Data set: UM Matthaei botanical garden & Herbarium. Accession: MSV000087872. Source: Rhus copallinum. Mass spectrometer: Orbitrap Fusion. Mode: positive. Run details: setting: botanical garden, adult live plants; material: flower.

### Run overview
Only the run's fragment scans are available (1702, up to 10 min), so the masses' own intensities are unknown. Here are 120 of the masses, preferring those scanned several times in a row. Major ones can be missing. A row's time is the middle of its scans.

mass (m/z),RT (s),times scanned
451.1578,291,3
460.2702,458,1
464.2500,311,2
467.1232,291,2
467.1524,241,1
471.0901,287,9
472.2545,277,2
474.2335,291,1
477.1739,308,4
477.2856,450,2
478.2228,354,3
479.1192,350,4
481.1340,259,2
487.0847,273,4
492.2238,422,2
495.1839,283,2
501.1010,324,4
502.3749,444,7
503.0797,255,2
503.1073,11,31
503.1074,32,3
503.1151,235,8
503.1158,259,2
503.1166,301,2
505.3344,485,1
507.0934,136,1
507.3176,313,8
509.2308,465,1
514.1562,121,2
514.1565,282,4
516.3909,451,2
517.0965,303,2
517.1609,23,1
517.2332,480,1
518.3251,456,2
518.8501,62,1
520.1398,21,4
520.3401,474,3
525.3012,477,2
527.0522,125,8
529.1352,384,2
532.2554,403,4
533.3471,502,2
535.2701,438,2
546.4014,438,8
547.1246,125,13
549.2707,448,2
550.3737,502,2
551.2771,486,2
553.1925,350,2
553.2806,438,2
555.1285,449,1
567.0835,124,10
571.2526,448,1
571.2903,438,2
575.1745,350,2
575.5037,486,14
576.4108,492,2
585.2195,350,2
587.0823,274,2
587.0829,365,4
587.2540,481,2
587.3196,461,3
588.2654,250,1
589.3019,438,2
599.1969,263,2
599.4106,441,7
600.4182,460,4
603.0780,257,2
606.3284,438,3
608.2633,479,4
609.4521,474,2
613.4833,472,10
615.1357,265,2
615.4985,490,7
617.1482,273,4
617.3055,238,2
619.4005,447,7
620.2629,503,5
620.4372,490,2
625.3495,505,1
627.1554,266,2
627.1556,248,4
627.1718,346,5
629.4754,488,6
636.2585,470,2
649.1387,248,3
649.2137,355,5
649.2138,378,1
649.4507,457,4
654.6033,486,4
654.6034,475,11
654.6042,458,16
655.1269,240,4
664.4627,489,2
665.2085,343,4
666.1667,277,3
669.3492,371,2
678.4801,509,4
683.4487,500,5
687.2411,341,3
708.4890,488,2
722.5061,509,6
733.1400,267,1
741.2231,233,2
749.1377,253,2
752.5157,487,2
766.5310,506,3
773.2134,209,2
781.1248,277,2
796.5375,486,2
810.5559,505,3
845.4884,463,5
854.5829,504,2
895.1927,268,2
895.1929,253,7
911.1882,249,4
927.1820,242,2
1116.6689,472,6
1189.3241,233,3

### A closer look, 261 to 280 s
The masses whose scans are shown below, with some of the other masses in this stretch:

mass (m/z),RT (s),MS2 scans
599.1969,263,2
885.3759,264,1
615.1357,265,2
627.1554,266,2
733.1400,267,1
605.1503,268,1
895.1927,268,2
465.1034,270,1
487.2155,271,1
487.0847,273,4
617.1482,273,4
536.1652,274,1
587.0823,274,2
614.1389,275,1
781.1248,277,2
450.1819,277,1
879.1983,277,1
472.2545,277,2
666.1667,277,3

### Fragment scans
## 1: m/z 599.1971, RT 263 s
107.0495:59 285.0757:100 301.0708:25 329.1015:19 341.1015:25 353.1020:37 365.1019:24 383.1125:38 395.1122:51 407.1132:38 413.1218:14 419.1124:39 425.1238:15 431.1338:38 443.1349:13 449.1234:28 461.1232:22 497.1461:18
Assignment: [M+H]+ of C27H34O15, probably Phloretin + C-Hex, C-Hex, O=C(CCc1ccc(O)cc1)c1c(O)c(C2OC(CO)C(O)C(O)C2O)c(O)c(C2OC(CO)C(O)C(O)C2O)c1O.
Chance of each structure for C27H34O15 [M+H]+:
Phloretin + C-Hex, C-Hex, O=C(CCc1ccc(O)cc1)c1c(O)c(C2OC(CO)C(O)C(O)C2O)c(O)c(C2OC(CO)C(O)C(O)C2O)c1O 73%
O=C(CCc1cc(C2OC(CO)C(O)C(O)C2O)c(O)c(C2OC(CO)C(O)C(O)C2O)c1)c1c(O)cc(O)cc1O 4%
not listed 23%
Annotated peaks:
497.1461 = C26H25O10+
449.1234 = C25H21O8+
431.1338 = C22H23O9+ (C5H12O6 lost)
419.1124 = C24H19O7+
341.1015 = C19H17O6+
329.1015 = C18H17O6+
301.0708 = C16H13O6+
285.0757 = C16H13O5+
107.0495 = C7H7O+ hydroxybenzyl

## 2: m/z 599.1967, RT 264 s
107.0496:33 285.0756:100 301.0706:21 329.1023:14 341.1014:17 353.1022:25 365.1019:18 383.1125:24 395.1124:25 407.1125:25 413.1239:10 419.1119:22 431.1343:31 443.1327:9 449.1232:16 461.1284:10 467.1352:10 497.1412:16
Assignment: [M+H]+ of C27H34O15, probably Phloretin + C-Hex, C-Hex, O=C(CCc1ccc(O)cc1)c1c(O)c(C2OC(CO)C(O)C(O)C2O)c(O)c(C2OC(CO)C(O)C(O)C2O)c1O.
Chance of each structure for C27H34O15 [M+H]+:
Phloretin + C-Hex, C-Hex, O=C(CCc1ccc(O)cc1)c1c(O)c(C2OC(CO)C(O)C(O)C2O)c(O)c(C2OC(CO)C(O)C(O)C2O)c1O 72%
O=C(CCc1cc(C2OC(CO)C(O)C(O)C2O)c(O)c(C2OC(CO)C(O)C(O)C2O)c1)c1c(O)cc(O)cc1O 4%
not listed 24%
Annotated peaks:
467.1352 = C25H23O9+
461.1284 = C19H25O13+ (C8H10O2 lost)
449.1232 = C25H21O8+
431.1343 = C22H23O9+ (C5H12O6 lost)
419.1119 = C24H19O7+
341.1014 = C19H17O6+
329.1023 = C18H17O6+
301.0706 = C16H13O6+
285.0756 = C16H13O5+
107.0496 = C7H7O+ hydroxybenzyl

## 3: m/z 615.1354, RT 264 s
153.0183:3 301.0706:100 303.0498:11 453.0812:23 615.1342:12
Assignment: Ion C29H27O15+, likely [M+H]+ of C29H26O15; structure open. Likely class: Flavonoids.
Annotated peaks:
615.1342 = precursor
453.0812 = C23H17O10+ (C6H10O5 lost)
303.0498 = C15H11O7+
301.0706 = C16H13O6+

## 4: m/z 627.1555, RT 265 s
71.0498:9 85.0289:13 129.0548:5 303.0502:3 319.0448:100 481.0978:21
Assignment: Ion C27H31O17+, likely [M+H]+ of C27H30O17; structure open.
Annotated peaks:
481.0978 = C21H21O13+ (C6H10O4 lost)
319.0448 = C15H11O8+
129.0548 = C6H9O3+
85.0289 = C4H5O2+
71.0498 = C4H7O+

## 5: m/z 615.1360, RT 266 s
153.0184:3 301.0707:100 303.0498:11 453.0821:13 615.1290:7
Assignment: Ion C29H27O15+, likely [M+H]+ of C29H26O15; structure open.
Annotated peaks:
615.1290 = precursor
453.0821 = C23H17O10+ (C6H10O5 lost)
303.0498 = C15H11O7+
301.0707 = C16H13O6+

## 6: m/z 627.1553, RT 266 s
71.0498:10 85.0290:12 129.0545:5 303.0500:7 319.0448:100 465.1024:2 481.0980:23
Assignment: Ion C27H31O17+, likely [M+H]+ of C27H30O17; structure open.
Annotated peaks:
481.0980 = C21H21O13+ (C6H10O4 lost)
319.0448 = C15H11O8+
303.0500 = C15H11O7+
129.0545 = C6H9O3+
85.0290 = C4H5O2+
71.0498 = C4H7O+

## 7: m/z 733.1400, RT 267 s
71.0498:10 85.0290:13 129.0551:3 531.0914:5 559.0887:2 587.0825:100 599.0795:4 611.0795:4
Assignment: Ion C36H29O17+, likely [M+H]+ of C36H28O17; structure open. Likely class: Flavonoids.
Annotated peaks:
587.0825 = C30H19O13+ (C6H10O4 lost)
531.0914 = C28H19O11+
85.0290 = C4H5O2+
71.0498 = C4H7O+

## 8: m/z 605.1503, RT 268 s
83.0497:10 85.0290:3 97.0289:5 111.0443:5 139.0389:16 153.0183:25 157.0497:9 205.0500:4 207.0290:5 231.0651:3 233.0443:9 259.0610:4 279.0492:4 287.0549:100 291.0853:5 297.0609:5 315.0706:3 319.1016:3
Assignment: Ion formula C28H29O15+; adduct and structure open. Likely class: Flavonoids.
Annotated peaks:
297.0609 = C13H13O8+
291.0853 = C15H15O6+
287.0549 = C15H11O6+
279.0492 = C13H11O7+
233.0443 = C12H9O5+
207.0290 = C10H7O5+
157.0497 = C7H9O4+
153.0183 = C7H5O4+
139.0389 = C7H7O3+
111.0443 = C6H7O2+
97.0289 = C5H5O2+
83.0497 = C5H7O+

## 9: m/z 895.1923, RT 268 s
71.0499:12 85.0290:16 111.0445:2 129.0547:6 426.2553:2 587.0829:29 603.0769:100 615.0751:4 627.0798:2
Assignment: Ion C42H39O22+, likely [M+H]+ of C42H38O22; structure open.
Chance of each structure for C42H38O22 [M+H]+:
CC1OC(Oc2c(-c3ccc(O)c(O)c3-c3c(O)cc(O)c4c(=O)c(OC5OC(C)C(O)C(O)C5O)c(-c5ccc(O)c(O)c5)oc34)oc3cc(O)cc(O)c3c2=O)C(O)C(O)C1O (in silico) 9%
CC1OC(OC2C(Oc3c(-c4ccc(O)c(O)c4)oc4c(C56OC5(c5ccc(O)c(O)c5)Oc5cc(O)cc(O)c5C6=O)c(O)cc(O)c4c3=O)OC(C)C(O)C2O)C(O)C(O)C1O (in silico) 5%
not listed 86%
Annotated peaks:
603.0769 = C30H19O14+
587.0829 = C30H19O13+
129.0547 = C6H9O3+
85.0290 = C4H5O2+
71.0499 = C4H7O+

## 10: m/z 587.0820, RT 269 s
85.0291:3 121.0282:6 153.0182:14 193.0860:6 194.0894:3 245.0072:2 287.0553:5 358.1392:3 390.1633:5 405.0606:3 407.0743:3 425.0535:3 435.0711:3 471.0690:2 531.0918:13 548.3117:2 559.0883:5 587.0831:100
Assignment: Tentative composition C30H19O13+.
Chance of each structure for C30H18O13 [M+H]+:
O=C1c2c(O)cc(O)cc2OC2(c3ccc(O)c(O)c3)OC12c1ccc(-c2oc3cc(O)cc(O)c3c(=O)c2O)cc1O 34%
O=c1c(Oc2c(-c3ccc(O)c(O)c3)oc3cc(O)cc(O)c3c2=O)c(-c2ccc(O)c(O)c2)oc2cc(O)cc(O)c12 19%
not listed 47%
Annotated peaks:
587.0831 = precursor
559.0883 = C29H19O12+ (CO lost)
531.0918 = C28H19O11+ (C2O2 lost)
471.0690 = C26H15O9+ (C4H4O4 lost)
435.0711 = C23H15O9+ (C7H4O4 lost)
405.0606 = C22H13O8+ (C8H6O5 lost)
287.0553 = C15H11O6+
153.0182 = C7H5O4+
121.0282 = C7H5O2+
85.0291 = C4H5O2+

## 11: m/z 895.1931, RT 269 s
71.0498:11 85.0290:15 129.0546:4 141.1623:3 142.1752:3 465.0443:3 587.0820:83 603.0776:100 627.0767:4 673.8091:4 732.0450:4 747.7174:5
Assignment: Ion C42H39O22+, likely [M+H]+ of C42H38O22; structure open.
Chance of each structure for C42H38O22 [M+H]+:
CC1OC(Oc2c(-c3ccc(O)c(O)c3-c3c(O)cc(O)c4c(=O)c(OC5OC(C)C(O)C(O)C5O)c(-c5ccc(O)c(O)c5)oc34)oc3cc(O)cc(O)c3c2=O)C(O)C(O)C1O (in silico) 9%
CC1OC(OC2C(Oc3c(-c4ccc(O)c(O)c4)oc4c(C56OC5(c5ccc(O)c(O)c5)Oc5cc(O)cc(O)c5C6=O)c(O)cc(O)c4c3=O)OC(C)C(O)C2O)C(O)C(O)C1O (in silico) 5%
not listed 86%
Annotated peaks:
627.0767 = C32H19O14+
603.0776 = C30H19O14+
587.0820 = C30H19O13+
129.0546 = C6H9O3+
85.0290 = C4H5O2+
71.0498 = C4H7O+

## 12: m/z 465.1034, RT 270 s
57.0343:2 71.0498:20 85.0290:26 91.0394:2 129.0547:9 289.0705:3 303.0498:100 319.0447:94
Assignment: C21H20O12, [M+H]+: Myricitrin or an isomer (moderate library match). CC1OC(Oc2c(-c3cc(O)c(O)c(O)c3)oc3cc(O)cc(O)c3c2=O)C(O)C(O)C1O.
Annotated peaks:
319.0447 = C15H11O8+ (C6H10O4 lost)
303.0498 = C15H11O7+ (C6H10O5 lost)
129.0547 = C6H9O3+
85.0290 = C4H5O2+
71.0498 = C4H7O+
57.0343 = C3H5O+

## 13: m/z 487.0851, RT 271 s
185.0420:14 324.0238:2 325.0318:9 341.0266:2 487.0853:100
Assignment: Comes out with scan 12, and the two masses fit one molecule, C21H20O12, as [M+H]+ there and [M+Na]+ here. Going by this scan only: [M+Na]+ of C21H20O12; a weak lead is Hyperoside, O=c1c(OC2OC(CO)C(O)C(O)C2O)c(-c2ccc(O)c(O)c2)oc2cc(O)cc(O)c12 or something close to it.
Annotated peaks:
487.0853 = precursor
341.0266 = C15H10NaO8+ (C6H10O4 lost)
325.0318 = C15H10NaO7+ (C6H10O5 lost)
324.0238 = C15H9NaO7+•
185.0420 = C6H10NaO5+

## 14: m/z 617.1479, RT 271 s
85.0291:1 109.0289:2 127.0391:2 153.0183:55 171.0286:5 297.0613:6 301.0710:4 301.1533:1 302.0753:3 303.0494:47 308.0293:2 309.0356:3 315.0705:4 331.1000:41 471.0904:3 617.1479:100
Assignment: [M+Na]+ of C27H30O15; a weak lead is kaempferol-3-O-rutinoside, CC1OC(OCC2OC(Oc3c(-c4ccc(O)cc4)oc4cc(O)cc(O)c4c3=O)C(O)C(O)C2O)C(O)C(O)C1O or something close to it.
Annotated peaks:
617.1479 = precursor
471.0904 = C21H20NaO11+ (C6H10O4 lost)
331.1000 = C12H20NaO9+
301.0710 = C16H13O6+
297.0613 = C13H13O8+
171.0286 = C7H7O5+
153.0183 = C7H5O4+
127.0391 = C6H7O3+

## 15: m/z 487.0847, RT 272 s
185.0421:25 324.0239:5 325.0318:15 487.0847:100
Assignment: Comes out with scan 12, and together they fit one molecule, C21H20O12, as [M+H]+ there and [M+Na]+ here. From this scan alone: [M+Na]+ of C21H20O12; a weak lead is Hyperoside, O=c1c(OC2OC(CO)C(O)C(O)C2O)c(-c2ccc(O)c(O)c2)oc2cc(O)cc(O)c12 or something close to it.
Annotated peaks:
487.0847 = precursor
325.0318 = C15H10NaO7+ (C6H10O5 lost)
324.0239 = C15H9NaO7+•
185.0421 = C6H10NaO5+

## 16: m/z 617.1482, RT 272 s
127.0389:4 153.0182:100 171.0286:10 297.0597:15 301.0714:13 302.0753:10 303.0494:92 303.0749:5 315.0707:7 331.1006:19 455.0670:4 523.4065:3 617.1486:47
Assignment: [M+Na]+ of C27H30O15; a weak lead is kaempferol-3-O-rutinoside, CC1OC(OCC2OC(Oc3c(-c4ccc(O)cc4)oc4cc(O)cc(O)c4c3=O)C(O)C(O)C2O)C(O)C(O)C1O or something close to it.
Annotated peaks:
617.1486 = precursor
331.1006 = C12H20NaO9+
315.0707 = C13H15O9+
302.0753 = C14H15NaO6+•
301.0714 = C16H13O6+
171.0286 = C7H7O5+
153.0182 = C7H5O4+
127.0389 = C6H7O3+

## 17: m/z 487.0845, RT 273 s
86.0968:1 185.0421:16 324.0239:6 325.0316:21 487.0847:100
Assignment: Comes out with scan 12, and the two masses fit one molecule, C21H20O12, as [M+H]+ there and [M+Na]+ here. Going by this scan only: [M+Na]+ of C21H20O12; a weak lead is Hyperoside, O=c1c(OC2OC(CO)C(O)C(O)C2O)c(-c2ccc(O)c(O)c2)oc2cc(O)cc(O)c12 or something close to it. Likely class: Flavonoids.
Annotated peaks:
487.0847 = precursor
325.0316 = C15H10NaO7+ (C6H10O5 lost)
324.0239 = C15H9NaO7+•
185.0421 = C6H10NaO5+

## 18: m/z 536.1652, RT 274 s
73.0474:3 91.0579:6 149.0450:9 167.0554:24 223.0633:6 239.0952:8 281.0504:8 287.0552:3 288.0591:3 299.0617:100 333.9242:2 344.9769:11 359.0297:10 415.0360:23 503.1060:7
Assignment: Reads as siloxane background ion.

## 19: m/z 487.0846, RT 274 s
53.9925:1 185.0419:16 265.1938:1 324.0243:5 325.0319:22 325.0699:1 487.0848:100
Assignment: Appears at about the same time as scan 12, and the two masses fit one molecule, C21H20O12, as [M+H]+ there and [M+Na]+ here. Going by this scan only: [M+Na]+ of C21H20O12; a weak lead is Hyperoside, O=c1c(OC2OC(CO)C(O)C(O)C2O)c(-c2ccc(O)c(O)c2)oc2cc(O)cc(O)c12 or something close to it.
Annotated peaks:
487.0848 = precursor
325.0319 = C15H10NaO7+ (C6H10O5 lost)
324.0243 = C15H9NaO7+•
185.0419 = C6H10NaO5+

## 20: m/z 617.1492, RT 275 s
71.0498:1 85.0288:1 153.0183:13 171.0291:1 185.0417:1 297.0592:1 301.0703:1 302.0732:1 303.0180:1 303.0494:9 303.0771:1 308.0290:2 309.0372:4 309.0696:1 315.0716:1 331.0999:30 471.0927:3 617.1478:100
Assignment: [M+Na]+ of C27H30O15; a weak lead is kaempferol-3-O-rutinoside, CC1OC(OCC2OC(Oc3c(-c4ccc(O)cc4)oc4cc(O)cc(O)c4c3=O)C(O)C(O)C2O)C(O)C(O)C1O or something close to it.
Annotated peaks:
617.1478 = precursor
331.0999 = C12H20NaO9+
309.0372 = C15H10NaO6+
185.0417 = C6H10NaO5+
153.0183 = C7H5O4+

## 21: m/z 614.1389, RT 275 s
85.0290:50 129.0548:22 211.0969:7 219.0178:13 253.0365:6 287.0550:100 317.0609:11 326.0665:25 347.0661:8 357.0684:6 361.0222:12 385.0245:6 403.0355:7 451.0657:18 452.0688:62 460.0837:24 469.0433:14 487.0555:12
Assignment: Small ions: 129.0548 C6H9O3+, 85.0290 C4H5O2+. No formula scored well. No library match.

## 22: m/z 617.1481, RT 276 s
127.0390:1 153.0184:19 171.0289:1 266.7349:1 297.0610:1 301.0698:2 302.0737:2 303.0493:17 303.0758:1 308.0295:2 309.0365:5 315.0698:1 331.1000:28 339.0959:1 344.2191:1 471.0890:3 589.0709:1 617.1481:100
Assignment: [M+Na]+ of C27H30O15; a weak lead is kaempferol-3-O-rutinoside, CC1OC(OCC2OC(Oc3c(-c4ccc(O)cc4)oc4cc(O)cc(O)c4c3=O)C(O)C(O)C2O)C(O)C(O)C1O or something close to it. Likely class: Flavonoids.
Annotated peaks:
617.1481 = precursor
471.0890 = C21H20NaO11+ (C6H10O4 lost)
331.1000 = C12H20NaO9+
309.0365 = C15H10NaO6+
153.0184 = C7H5O4+

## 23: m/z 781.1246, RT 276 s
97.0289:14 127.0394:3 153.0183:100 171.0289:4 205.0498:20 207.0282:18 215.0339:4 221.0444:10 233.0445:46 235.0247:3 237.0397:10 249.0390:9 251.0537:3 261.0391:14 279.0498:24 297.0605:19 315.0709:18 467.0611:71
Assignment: Tentative composition C36H29O20+.
Annotated peaks:
467.0611 = C23H15O11+
315.0709 = C13H15O9+
297.0605 = C13H13O8+
279.0498 = C13H11O7+
261.0391 = C13H9O6+
249.0390 = C12H9O6+
237.0397 = C11H9O6+
233.0445 = C12H9O5+
221.0444 = C11H9O5+
215.0339 = C12H7O4+
207.0282 = C10H7O5+
205.0498 = C11H9O4+
171.0289 = C7H7O5+
153.0183 = C7H5O4+
97.0289 = C5H5O2+

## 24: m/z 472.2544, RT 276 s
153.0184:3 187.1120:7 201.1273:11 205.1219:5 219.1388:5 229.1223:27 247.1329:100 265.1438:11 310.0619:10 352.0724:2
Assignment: Ion C23H38NO9+, likely [M+NH4]+ of C23H34O9; structure open.
Annotated peaks:
265.1438 = C15H21O4+
247.1329 = C15H19O3+
229.1223 = C15H17O2+
219.1388 = C14H19O2+
205.1219 = C13H17O2+
201.1273 = C14H17O+
187.1120 = C13H15O+

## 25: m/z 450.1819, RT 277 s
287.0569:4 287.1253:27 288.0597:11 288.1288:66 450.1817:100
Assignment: Tentative composition C21H30NaO9+. The selected precursor is its M+1 isotope peak.

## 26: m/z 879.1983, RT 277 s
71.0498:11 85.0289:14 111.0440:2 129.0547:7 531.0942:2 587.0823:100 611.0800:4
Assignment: Small ions: 129.0547 C6H9O3+, 85.0289 C4H5O2+, 71.0498 C4H7O+. No formula scored well. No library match.

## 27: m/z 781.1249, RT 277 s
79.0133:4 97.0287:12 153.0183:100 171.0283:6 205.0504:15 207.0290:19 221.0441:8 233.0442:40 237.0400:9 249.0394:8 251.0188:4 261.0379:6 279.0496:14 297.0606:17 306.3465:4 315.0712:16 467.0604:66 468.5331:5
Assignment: Tentative composition C36H29O20+.
Annotated peaks:
467.0604 = C23H15O11+
315.0712 = C13H15O9+
297.0606 = C13H13O8+
279.0496 = C13H11O7+
251.0188 = C11H7O7+
249.0394 = C12H9O6+
237.0400 = C11H9O6+
233.0442 = C12H9O5+
221.0441 = C11H9O5+
207.0290 = C10H7O5+
205.0504 = C11H9O4+
171.0283 = C7H7O5+
153.0183 = C7H5O4+
97.0287 = C5H5O2+

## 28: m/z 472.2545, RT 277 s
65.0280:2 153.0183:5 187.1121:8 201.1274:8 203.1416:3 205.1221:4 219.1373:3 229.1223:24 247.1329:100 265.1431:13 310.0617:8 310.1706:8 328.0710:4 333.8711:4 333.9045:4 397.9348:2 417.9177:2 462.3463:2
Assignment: Ion C23H38NO9+, likely [M+NH4]+ of C23H34O9; structure open.
Annotated peaks:
265.1431 = C15H21O4+
247.1329 = C15H19O3+
229.1223 = C15H17O2+
205.1221 = C13H17O2+
201.1274 = C14H17O+
187.1121 = C13H15O+
153.0183 = C7H5O4+

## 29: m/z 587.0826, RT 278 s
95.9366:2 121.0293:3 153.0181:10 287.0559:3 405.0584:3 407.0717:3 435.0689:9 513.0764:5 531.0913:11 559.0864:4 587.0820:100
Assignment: Tentative composition C30H19O13+.
Chance of each structure for C30H18O13 [M+H]+:
O=c1c(Oc2c(-c3ccc(O)c(O)c3)oc3cc(O)cc(O)c3c2=O)c(-c2ccc(O)c(O)c2)oc2cc(O)cc(O)c12 29%
O=C1c2c(O)cc(O)cc2OC2(c3ccc(O)c(O)c3)OC12c1ccc(-c2oc3cc(O)cc(O)c3c(=O)c2O)cc1O 17%
not listed 54%
Annotated peaks:
587.0820 = precursor
559.0864 = C29H19O12+ (CO lost)
531.0913 = C28H19O11+ (C2O2 lost)
287.0559 = C15H11O6+
153.0181 = C7H5O4+
121.0293 = C7H5O2+

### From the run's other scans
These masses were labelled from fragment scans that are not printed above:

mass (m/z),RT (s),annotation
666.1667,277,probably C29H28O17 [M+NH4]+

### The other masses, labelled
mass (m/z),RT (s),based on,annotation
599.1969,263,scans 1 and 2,"likely Phloretin + C-Hex, C-Hex, C27H34O15 [M+H]+"
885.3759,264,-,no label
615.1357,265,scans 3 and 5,probably C29H26O15 [M+H]+
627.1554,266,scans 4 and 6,probably C27H30O17 [M+H]+
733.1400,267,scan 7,probably C36H28O17 [M+H]+
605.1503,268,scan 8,C28H29O15+
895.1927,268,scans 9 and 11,probably C42H38O22 [M+H]+
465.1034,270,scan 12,"tentatively Myricitrin or an isomer, C21H20O12 [M+H]+"
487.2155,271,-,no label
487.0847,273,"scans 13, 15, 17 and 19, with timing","tentatively Hyperoside or an isomer, C21H20O12 [M+Na]+, though it may just be [M+Na]+ of the molecule that gives 465.1034 (tentatively Myricitrin or an isomer)"
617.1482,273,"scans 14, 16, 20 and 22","tentatively kaempferol-3-O-rutinoside or an isomer, C27H30O15 [M+Na]+"
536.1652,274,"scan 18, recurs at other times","probably a siloxane background ion (perhaps background, or a peak's tail)"
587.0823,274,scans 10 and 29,tentatively C30H19O13+
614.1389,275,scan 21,no label
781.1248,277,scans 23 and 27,tentatively C36H29O20+
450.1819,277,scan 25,perhaps an isotope peak of C21H30NaO9+
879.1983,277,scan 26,no label
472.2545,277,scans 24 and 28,probably C23H34O9 [M+NH4]+